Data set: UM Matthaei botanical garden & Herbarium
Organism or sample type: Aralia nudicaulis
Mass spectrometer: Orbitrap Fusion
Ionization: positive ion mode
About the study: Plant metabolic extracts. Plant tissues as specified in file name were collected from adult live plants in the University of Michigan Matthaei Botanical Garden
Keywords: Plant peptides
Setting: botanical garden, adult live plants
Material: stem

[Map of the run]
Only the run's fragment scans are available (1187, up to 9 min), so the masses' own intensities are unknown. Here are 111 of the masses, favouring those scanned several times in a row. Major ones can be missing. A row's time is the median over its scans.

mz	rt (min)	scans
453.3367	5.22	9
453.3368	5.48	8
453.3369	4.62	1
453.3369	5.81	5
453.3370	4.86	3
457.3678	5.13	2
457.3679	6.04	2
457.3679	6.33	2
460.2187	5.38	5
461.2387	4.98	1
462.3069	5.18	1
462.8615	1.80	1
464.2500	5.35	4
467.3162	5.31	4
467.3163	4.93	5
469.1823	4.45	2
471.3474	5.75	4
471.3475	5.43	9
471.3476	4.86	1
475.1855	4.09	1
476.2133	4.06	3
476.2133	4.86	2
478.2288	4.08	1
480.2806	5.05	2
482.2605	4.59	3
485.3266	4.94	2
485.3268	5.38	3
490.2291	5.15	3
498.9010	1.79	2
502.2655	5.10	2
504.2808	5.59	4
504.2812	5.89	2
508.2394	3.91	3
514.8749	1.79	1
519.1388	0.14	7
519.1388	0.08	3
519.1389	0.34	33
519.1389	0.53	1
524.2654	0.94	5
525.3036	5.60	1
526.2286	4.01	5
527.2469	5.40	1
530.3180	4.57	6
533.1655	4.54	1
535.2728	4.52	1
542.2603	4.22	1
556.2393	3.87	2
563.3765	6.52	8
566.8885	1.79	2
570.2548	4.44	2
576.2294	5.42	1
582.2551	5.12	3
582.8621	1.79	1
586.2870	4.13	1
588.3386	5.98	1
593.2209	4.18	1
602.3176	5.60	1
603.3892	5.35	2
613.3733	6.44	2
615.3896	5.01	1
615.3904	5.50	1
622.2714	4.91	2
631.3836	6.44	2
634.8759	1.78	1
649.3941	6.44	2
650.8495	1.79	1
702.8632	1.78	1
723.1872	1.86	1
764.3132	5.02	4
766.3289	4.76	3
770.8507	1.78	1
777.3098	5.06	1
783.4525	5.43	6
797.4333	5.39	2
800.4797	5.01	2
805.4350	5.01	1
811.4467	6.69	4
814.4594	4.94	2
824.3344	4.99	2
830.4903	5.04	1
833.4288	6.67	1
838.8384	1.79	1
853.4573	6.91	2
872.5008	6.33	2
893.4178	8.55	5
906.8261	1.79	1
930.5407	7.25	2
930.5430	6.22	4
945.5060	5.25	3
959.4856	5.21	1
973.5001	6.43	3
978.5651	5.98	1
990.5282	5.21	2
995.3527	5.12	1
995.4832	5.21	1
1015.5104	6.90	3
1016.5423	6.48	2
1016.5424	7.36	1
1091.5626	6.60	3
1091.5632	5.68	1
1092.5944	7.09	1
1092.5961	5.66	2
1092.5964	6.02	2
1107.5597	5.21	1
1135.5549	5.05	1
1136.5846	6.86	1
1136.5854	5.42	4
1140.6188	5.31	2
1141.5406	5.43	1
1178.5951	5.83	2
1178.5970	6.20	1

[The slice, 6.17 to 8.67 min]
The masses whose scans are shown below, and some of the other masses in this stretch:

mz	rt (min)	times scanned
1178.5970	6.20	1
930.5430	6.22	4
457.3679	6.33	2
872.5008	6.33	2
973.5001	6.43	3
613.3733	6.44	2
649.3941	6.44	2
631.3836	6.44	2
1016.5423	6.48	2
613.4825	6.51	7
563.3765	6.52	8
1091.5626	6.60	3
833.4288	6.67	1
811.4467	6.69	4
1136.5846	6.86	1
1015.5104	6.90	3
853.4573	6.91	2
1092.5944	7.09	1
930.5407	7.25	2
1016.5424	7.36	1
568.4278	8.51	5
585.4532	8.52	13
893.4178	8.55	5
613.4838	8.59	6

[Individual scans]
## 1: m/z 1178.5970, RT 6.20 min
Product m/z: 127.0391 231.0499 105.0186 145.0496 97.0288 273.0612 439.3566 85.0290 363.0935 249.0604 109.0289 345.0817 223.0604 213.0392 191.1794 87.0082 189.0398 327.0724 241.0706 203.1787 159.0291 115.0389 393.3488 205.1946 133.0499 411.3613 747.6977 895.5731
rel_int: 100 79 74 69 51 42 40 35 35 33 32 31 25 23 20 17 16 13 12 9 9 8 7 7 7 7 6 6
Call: Ion C56H92NO25+, likely [M+NH4]+ of C56H88O25; structure open. Confidence 0.99. Likely class: Prenol lipids.

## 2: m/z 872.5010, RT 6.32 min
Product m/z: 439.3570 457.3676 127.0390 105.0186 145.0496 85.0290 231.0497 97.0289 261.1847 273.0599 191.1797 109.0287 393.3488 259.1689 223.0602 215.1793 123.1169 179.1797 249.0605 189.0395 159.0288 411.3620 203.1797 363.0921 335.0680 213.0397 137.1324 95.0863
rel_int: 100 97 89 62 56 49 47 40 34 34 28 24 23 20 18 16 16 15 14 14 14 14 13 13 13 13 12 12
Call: Ion C44H74NO16+, likely [M+NH4]+ of C44H70O16; structure open. Confidence 0.97. Likely class: Prenol lipids.

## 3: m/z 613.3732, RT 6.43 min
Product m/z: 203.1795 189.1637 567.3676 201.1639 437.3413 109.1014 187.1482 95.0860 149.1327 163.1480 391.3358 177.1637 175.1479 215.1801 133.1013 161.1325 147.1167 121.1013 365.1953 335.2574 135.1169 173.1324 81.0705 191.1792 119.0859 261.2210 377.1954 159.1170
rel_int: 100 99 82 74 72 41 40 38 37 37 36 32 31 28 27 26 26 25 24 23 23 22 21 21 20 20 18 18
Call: Precursor loses CH2O2 to 567.3676, C6H8O6 to 437.3413. [M+H-2H2O]+ of C36H56O10; a weak lead is CC1(C)CCC2(C(=O)O)CCC3(C)C(=CCC4C5(C)CCC(OC6OC(C(=O)O)C(O)C(O)C6O)C(C)(CO)C5CCC43C)C2C1 or something close to it. Confidence 0.51. Likely class: Prenol lipids.

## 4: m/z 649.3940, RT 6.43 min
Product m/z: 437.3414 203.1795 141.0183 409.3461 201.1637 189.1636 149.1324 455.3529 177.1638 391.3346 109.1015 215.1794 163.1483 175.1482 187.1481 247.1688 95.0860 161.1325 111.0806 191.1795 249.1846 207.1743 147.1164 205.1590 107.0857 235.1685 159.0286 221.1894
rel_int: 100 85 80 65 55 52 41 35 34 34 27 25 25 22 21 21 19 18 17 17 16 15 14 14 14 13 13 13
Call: Appears at about the same time as scan 3, and the two masses fit one molecule, C36H56O10, as [M+H-2H2O]+ there and [M+H]+ here. CC1(C)CCC2(C(=O)O)CCC3(C)C(=CCC4C5(C)CCC(OC6OC(C(=O)O)C(O)C(O)C6O)C(C)(CO)C5CCC43C)C2C1 or a close isomer (C36H56O10, [M+H]+). Confidence 0.92. Likely class: Prenol lipids.
Possible structures for C36H56O10 [M+H]+ (probability):
CC1(C)CCC2(C(=O)O)CCC3(C)C(=CCC4C5(C)CCC(OC6OC(C(=O)O)C(O)C(O)C6O)C(C)(CO)C5CCC43C)C2C1 (0.48)
other (0.52)

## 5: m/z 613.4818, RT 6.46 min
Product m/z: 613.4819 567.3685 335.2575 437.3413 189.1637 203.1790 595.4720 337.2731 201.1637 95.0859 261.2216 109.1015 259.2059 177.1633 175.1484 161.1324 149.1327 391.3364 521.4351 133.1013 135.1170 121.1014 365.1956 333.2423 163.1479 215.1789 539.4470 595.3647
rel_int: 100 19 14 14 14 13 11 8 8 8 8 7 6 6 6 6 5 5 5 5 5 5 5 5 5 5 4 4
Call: Precursor loses H2O to 595.4720. Composition C39H65O5+; not identified further. Confidence 0.99.

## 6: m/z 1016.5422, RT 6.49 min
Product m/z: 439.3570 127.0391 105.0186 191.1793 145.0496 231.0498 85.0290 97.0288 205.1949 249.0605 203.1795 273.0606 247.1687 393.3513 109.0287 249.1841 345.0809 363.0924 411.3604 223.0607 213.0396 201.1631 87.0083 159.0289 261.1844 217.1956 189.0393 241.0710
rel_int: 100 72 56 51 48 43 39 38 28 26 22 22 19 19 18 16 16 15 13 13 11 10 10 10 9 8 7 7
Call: Ion C50H82NO20+, likely [M+NH4]+ of C50H78O20; structure open. Confidence 0.98.

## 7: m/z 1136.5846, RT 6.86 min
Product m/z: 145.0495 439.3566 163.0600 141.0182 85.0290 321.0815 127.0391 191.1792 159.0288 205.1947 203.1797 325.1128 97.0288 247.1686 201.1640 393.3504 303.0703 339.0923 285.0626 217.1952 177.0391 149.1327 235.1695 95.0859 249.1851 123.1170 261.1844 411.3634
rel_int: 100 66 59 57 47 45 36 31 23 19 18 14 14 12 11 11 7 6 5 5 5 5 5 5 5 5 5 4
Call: [M+NH4]+ of C54H86O24; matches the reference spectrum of CC1(C)CCC2(C(=O)OC3OC(CO)C(O)C(O)C3O)CCC3(C)C(=CCC4C5(C)CCC(OC6OC(C(=O)O)C(OC7OC(CO)C(O)C(O)C7O)C(OC7OC(CO)C(O)C(O)C7O)C6O)C(C)(C)C5CCC43C)C2C1. Regioisomers cannot be ruled out by MS2.

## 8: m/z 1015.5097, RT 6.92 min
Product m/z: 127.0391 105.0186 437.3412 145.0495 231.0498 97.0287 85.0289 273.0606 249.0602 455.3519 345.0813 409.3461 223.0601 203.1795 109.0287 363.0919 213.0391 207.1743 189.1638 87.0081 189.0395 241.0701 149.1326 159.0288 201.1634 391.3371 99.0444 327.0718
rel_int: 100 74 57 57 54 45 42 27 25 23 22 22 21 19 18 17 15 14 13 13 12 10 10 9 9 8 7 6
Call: Composition C50H79O21+; not identified further. Confidence 1.00. Likely class: Prenol lipids.

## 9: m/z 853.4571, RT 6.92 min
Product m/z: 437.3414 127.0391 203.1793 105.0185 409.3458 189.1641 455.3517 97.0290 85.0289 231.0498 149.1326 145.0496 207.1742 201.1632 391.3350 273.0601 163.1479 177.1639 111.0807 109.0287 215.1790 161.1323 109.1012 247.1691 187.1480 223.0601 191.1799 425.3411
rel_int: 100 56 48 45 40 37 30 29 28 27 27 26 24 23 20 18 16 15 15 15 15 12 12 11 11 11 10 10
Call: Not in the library, but it fragments like Cauloside C (CC1(C)CCC2(C(=O)O)CCC3(C)C(=CCC4C5(C)CCC(OC6OCC(O)C(O)C6OC6OC(CO)C(O)C(O)C6O)C(C)(CO)C5CCC43C)C2C1) offset by +86.0004 = +C3H2O3. Ion C44H69O16+, neutral C44H68O16. The link is tentative.

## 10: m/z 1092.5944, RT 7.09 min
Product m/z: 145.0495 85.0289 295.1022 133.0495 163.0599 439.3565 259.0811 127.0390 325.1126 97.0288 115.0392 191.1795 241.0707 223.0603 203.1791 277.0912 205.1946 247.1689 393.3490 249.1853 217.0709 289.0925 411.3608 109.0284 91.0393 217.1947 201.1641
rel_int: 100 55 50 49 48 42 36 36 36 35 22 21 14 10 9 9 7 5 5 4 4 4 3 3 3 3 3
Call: [M+NH4]+ of C53H86O22; a weak lead is CC1(C)CCC2(C(=O)OC3OC(CO)C(O)C(O)C3O)CCC3(C)C(=CCC4C5(C)CCC(OC6OC(CO)C(O)C(OC7OC(CO)C(O)C(O)C7OC7OCC(O)C(O)C7O)C6O)C(C)(C)C5CCC43C)C2C1 or something close to it. Confidence 0.53. Likely class: Prenol lipids.

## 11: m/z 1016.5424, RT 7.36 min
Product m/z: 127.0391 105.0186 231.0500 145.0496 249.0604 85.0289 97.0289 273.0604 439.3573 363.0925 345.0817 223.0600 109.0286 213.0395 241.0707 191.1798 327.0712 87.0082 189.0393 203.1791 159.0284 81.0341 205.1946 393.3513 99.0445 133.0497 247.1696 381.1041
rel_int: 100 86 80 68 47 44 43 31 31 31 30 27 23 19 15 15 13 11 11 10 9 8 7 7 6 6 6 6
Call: Ion C50H82NO20+, likely [M+NH4]+ of C50H78O20; structure open. Confidence 0.94. Likely class: Prenol lipids.

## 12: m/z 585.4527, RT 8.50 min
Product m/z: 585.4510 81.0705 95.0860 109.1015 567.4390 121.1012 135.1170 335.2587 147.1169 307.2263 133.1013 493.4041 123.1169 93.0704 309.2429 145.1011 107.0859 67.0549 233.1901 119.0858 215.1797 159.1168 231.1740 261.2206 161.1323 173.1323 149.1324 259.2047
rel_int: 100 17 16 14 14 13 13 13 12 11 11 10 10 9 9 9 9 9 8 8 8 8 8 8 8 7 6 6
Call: Ion formula probably C37H61O5+.

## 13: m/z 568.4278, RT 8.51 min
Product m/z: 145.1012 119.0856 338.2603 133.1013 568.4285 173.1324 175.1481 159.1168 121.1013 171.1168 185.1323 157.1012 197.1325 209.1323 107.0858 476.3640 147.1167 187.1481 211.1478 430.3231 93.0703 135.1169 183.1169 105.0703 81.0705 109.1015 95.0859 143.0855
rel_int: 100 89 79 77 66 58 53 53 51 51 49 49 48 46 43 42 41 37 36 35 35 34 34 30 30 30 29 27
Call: Low-mass fragments fit 173.1324 C13H17+, 159.1168 C12H15+, 145.1012 C11H13+, 133.1013 C10H13+, 119.0856 C9H11+. Ranked ion formulas (unconfirmed): C36H59NO2P+, score 0.14.

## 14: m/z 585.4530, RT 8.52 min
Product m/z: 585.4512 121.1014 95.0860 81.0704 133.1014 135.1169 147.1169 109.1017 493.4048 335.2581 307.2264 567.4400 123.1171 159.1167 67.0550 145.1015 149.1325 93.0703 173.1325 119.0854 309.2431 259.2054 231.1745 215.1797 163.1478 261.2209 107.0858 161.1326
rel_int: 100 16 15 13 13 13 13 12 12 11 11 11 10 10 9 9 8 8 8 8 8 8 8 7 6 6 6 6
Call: Ion formula probably C37H61O5+.

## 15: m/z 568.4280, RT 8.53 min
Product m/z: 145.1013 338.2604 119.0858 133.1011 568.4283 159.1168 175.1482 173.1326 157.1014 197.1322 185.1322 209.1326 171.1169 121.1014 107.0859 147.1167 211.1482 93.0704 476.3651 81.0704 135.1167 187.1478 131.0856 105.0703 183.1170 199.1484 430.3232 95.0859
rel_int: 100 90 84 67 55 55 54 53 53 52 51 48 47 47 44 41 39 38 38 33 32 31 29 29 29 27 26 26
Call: Low-mass fragments fit 173.1326 C13H17+, 159.1168 C12H15+, 145.1013 C11H13+, 133.1011 C10H13+, 119.0858 C9H11+. Ranked ion formulas (unconfirmed): C36H59NO2P+, score 0.14.

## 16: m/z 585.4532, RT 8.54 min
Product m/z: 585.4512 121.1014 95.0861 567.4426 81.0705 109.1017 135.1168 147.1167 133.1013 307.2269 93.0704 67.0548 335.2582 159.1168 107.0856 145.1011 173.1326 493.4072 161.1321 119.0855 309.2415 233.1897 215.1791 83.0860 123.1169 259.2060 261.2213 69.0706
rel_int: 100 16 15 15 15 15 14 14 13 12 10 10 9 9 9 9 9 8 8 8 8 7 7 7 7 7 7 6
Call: Precursor loses H2O to 567.4426. Ion formula probably C37H61O5+.

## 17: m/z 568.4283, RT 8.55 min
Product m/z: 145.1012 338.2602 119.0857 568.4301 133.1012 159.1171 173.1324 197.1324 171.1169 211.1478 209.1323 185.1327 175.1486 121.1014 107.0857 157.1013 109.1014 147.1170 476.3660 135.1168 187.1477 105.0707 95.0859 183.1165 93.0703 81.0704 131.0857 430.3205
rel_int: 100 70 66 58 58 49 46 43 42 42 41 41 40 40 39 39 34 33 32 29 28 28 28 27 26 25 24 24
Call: Low-mass fragments fit 173.1324 C13H17+, 159.1171 C12H15+, 145.1012 C11H13+, 133.1012 C10H13+, 119.0857 C9H11+. Ranked ion formulas (unconfirmed): C36H59NO2P+, score 0.12.

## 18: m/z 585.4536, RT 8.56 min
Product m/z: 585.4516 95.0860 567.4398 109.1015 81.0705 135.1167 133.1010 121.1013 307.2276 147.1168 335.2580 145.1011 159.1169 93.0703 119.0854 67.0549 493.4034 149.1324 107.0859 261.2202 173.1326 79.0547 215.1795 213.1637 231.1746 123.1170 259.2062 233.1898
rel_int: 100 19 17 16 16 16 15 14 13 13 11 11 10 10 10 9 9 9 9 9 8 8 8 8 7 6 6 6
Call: Ion formula probably C37H61O5+.

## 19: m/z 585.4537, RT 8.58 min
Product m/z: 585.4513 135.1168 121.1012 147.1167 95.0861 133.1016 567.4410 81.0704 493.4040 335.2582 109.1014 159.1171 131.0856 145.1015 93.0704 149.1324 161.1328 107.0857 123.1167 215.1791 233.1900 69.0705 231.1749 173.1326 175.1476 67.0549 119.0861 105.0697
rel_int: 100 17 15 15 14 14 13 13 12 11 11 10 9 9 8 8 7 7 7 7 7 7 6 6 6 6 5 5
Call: Ion formula probably C37H61O5+.

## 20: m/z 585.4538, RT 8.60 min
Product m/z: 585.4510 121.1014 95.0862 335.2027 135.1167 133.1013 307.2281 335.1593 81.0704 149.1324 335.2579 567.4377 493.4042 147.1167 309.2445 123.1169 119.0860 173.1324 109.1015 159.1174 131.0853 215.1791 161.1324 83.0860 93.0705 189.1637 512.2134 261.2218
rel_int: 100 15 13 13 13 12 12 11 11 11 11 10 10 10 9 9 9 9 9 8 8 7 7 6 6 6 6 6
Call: Ion formula probably C37H61O5+.

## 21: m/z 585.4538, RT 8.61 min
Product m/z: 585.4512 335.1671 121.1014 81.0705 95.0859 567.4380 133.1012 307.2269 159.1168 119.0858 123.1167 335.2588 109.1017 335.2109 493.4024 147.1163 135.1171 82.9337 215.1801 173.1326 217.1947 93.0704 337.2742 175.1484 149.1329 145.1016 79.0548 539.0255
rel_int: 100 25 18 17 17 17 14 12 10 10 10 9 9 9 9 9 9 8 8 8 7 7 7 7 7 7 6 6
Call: Ion formula probably C37H61O5+. Confidence 0.78.

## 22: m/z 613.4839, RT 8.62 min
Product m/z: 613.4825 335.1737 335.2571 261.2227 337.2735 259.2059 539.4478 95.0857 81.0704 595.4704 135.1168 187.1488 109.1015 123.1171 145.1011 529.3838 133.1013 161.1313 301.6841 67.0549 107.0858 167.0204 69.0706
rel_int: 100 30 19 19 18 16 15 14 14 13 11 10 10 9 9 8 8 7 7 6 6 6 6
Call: Ion formula probably C39H65O5+. Confidence 0.86.

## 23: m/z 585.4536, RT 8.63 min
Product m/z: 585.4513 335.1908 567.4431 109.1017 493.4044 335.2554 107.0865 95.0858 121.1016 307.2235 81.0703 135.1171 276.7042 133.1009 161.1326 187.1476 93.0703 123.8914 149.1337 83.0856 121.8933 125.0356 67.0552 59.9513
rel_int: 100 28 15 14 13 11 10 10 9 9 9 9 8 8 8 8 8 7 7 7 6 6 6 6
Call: Precursor loses H2O to 567.4431. Composition C37H61O5+; not identified further. A better scan would help confirm this. Confidence 0.94.

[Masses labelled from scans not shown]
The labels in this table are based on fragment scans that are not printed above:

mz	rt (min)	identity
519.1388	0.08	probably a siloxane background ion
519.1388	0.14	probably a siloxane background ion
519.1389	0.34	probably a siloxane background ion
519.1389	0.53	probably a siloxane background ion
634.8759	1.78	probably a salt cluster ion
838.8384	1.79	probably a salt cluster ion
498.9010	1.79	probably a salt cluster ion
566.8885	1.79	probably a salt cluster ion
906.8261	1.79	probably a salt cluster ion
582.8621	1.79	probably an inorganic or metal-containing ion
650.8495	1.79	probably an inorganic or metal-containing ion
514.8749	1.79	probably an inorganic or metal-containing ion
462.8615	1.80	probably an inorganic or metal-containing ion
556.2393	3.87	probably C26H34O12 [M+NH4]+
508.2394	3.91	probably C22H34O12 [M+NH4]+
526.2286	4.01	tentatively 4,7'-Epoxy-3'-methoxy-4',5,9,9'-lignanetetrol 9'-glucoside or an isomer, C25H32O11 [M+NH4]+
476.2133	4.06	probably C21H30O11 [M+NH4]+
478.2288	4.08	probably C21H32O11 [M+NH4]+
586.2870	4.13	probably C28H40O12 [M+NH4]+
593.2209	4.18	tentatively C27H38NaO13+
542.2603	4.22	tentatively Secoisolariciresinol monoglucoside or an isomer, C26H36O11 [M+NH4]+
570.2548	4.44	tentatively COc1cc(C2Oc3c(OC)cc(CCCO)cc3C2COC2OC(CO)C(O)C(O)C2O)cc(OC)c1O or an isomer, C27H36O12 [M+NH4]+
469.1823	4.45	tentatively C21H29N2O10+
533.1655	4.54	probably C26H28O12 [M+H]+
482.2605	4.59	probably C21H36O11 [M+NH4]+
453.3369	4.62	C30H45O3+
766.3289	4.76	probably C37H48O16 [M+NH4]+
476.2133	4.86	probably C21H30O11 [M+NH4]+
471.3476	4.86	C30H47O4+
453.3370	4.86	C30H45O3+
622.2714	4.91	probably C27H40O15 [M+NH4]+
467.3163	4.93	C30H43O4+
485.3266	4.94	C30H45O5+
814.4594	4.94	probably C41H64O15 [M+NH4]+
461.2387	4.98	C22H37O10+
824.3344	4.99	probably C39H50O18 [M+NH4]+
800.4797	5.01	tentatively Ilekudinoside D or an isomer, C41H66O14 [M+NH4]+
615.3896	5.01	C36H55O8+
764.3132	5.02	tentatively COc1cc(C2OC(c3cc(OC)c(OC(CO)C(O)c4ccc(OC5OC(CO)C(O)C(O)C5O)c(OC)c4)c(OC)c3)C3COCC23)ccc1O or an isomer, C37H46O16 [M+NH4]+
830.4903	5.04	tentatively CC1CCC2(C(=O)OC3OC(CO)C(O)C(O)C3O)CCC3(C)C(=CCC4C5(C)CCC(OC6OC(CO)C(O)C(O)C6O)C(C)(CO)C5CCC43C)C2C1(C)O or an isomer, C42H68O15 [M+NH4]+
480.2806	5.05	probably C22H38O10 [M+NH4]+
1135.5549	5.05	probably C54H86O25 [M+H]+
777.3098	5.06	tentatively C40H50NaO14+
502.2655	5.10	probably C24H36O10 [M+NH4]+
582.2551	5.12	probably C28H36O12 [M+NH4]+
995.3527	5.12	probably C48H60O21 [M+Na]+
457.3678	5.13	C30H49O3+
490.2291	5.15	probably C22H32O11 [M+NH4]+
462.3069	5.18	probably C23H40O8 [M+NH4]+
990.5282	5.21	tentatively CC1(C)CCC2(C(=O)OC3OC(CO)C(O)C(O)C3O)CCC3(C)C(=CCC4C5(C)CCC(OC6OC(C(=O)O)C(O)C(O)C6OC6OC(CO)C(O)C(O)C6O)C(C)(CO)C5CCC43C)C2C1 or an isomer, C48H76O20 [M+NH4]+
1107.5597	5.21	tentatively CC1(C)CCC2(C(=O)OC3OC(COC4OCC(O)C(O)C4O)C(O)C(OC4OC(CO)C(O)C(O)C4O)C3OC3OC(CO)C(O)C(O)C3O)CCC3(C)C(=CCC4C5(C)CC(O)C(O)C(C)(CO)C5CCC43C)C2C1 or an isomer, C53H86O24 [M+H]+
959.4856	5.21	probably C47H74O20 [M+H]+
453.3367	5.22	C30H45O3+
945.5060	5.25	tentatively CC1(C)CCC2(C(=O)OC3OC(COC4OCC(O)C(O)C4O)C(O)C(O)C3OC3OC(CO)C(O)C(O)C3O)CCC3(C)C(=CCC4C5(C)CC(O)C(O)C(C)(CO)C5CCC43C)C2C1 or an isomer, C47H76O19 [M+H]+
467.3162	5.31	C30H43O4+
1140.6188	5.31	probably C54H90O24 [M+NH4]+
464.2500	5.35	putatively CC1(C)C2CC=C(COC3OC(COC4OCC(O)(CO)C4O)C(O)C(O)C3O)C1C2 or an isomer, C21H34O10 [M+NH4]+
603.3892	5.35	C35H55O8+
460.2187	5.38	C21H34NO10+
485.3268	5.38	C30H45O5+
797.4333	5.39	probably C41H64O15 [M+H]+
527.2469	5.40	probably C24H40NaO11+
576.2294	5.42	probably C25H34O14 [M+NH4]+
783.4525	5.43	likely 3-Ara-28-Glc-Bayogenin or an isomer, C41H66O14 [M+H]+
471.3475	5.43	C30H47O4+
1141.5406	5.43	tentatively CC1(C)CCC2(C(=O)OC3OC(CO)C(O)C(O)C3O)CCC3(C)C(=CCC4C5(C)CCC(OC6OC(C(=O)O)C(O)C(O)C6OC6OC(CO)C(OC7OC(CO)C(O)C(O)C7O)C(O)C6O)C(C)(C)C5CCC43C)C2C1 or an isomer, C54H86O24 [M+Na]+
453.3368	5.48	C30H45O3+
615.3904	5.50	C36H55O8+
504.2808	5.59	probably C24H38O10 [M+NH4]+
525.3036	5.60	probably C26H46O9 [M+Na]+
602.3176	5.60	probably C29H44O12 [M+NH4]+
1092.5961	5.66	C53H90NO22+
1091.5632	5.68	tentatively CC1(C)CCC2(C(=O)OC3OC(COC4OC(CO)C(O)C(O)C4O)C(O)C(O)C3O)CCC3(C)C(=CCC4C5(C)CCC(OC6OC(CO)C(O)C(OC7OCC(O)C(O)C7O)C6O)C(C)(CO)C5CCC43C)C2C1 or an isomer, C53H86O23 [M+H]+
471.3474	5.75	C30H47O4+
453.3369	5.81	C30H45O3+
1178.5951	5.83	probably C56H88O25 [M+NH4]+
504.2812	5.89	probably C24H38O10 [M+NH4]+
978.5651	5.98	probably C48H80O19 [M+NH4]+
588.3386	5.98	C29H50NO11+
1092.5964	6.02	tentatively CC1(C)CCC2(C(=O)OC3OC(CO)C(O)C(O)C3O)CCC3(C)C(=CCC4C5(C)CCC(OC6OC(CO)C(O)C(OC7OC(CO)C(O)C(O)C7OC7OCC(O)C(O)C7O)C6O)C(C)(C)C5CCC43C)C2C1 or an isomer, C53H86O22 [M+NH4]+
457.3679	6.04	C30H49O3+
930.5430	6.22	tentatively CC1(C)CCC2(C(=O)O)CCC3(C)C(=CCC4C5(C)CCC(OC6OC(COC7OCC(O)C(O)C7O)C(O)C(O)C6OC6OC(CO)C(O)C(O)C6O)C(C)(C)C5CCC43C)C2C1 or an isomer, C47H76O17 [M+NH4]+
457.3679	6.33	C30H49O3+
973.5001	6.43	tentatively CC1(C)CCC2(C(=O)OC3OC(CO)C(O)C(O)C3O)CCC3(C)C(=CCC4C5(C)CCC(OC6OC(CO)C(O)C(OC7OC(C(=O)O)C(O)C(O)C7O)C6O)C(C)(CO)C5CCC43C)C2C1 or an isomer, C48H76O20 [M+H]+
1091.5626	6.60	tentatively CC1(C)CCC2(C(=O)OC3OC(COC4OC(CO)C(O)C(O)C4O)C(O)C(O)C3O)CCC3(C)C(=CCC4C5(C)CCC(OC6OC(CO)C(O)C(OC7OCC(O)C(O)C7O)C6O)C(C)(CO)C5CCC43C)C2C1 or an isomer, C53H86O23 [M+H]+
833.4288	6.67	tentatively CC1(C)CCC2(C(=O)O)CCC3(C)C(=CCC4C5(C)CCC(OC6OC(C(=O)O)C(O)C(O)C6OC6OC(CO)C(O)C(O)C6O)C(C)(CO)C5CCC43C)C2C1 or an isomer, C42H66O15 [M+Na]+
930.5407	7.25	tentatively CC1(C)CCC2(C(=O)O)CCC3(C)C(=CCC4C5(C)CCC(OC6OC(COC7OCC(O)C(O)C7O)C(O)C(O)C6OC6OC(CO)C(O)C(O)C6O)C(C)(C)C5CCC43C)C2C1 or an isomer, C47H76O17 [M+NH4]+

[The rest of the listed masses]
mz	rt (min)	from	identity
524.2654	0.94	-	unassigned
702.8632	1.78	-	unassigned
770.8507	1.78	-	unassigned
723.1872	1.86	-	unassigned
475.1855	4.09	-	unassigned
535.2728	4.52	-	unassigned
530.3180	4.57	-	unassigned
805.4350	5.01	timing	probably [M+Na]+ of the molecule that gives 800.4797 (tentatively Ilekudinoside D or an isomer)
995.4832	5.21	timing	probably [M+Na]+ of the molecule that gives 990.5282 (C48H76O20)
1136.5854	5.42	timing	probably [M+NH4]+ of the molecule that gives 1141.5406 (C54H86O24)
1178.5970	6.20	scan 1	probably C56H88O25 [M+NH4]+
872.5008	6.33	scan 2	probably C44H70O16 [M+NH4]+
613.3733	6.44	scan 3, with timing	probably [M+H-2H2O]+ of the molecule that gives 649.3941 (C36H56O10)
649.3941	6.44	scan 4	CC1(C)CCC2(C(=O)O)CCC3(C)C(=CCC4C5(C)CCC(OC6OC(C(=O)O)C(O)C(O)C6O)C(C)(CO)C5CCC43C)C2C1 or an isomer, C36H56O10 [M+H]+
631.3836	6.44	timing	probably [M+H-H2O]+ of the molecule that gives 649.3941 (C36H56O10)
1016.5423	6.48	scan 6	probably C50H78O20 [M+NH4]+
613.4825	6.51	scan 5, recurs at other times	C39H65O5+ (perhaps background, or a peak's tail)
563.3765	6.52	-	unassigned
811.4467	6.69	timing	probably [M+H]+ of the molecule that gives 833.4288 (C42H66O15)
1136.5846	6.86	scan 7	putatively CC1(C)CCC2(C(=O)OC3OC(CO)C(O)C(O)C3O)CCC3(C)C(=CCC4C5(C)CCC(OC6OC(C(=O)O)C(OC7OC(CO)C(O)C(O)C7O)C(OC7OC(CO)C(O)C(O)C7O)C6O)C(C)(C)C5CCC43C)C2C1 or an isomer, C54H86O24 [M+NH4]+
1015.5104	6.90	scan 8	C50H79O21+
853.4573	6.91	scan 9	C44H69O16+
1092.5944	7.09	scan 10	tentatively CC1(C)CCC2(C(=O)OC3OC(CO)C(O)C(O)C3O)CCC3(C)C(=CCC4C5(C)CCC(OC6OC(CO)C(O)C(OC7OC(CO)C(O)C(O)C7OC7OCC(O)C(O)C7O)C6O)C(C)(C)C5CCC43C)C2C1 or an isomer, C53H86O22 [M+NH4]+
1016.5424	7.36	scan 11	probably C50H78O20 [M+NH4]+
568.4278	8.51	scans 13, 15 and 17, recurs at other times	unassigned (perhaps background, or a peak's tail)
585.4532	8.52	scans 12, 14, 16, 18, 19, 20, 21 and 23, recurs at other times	tentatively C37H61O5+ (perhaps background, or a peak's tail)
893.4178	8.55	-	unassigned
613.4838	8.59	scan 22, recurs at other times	tentatively C39H65O5+ (perhaps background, or a peak's tail)

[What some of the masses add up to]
- At 5.01 min, 2 masses probably come from one molecule, tentatively Ilekudinoside D or an isomer (C41H66O14): 800.4797 [M+NH4]+ and 805.4350 [M+Na]+.
- At 5.21 min, 2 masses probably come from one molecule, tentatively CC1(C)CCC2(C(=O)OC3OC(CO)C(O)C(O)C3O)CCC3(C)C(=CCC4C5(C)CCC(OC6OC(C(=O)O)C(O)C(O)C6OC6OC(CO)C(O)C(O)C6O)C(C)(CO)C5CCC43C)C2C1 or an isomer (C48H76O20): 990.5282 [M+NH4]+ and 995.4832 [M+Na]+.
- At 5.43 min, 2 masses probably come from one molecule, tentatively CC1(C)CCC2(C(=O)OC3OC(CO)C(O)C(O)C3O)CCC3(C)C(=CCC4C5(C)CCC(OC6OC(C(=O)O)C(O)C(O)C6OC6OC(CO)C(OC7OC(CO)C(O)C(O)C7O)C(O)C6O)C(C)(C)C5CCC43C)C2C1 or an isomer (C54H86O24): 1141.5406 [M+Na]+ and 1136.5854 [M+NH4]+.
- At 6.44 min, 3 masses probably come from one molecule, CC1(C)CCC2(C(=O)O)CCC3(C)C(=CCC4C5(C)CCC(OC6OC(C(=O)O)C(O)C(O)C6O)C(C)(CO)C5CCC43C)C2C1 or an isomer (C36H56O10): 649.3941 [M+H]+, 631.3836 [M+H-H2O]+ and 613.3733 [M+H-2H2O]+.
- At 6.67 min, 2 masses probably come from one molecule, tentatively CC1(C)CCC2(C(=O)O)CCC3(C)C(=CCC4C5(C)CCC(OC6OC(C(=O)O)C(O)C(O)C6OC6OC(CO)C(O)C(O)C6O)C(C)(CO)C5CCC43C)C2C1 or an isomer (C42H66O15): 833.4288 [M+Na]+ and 811.4467 [M+H]+.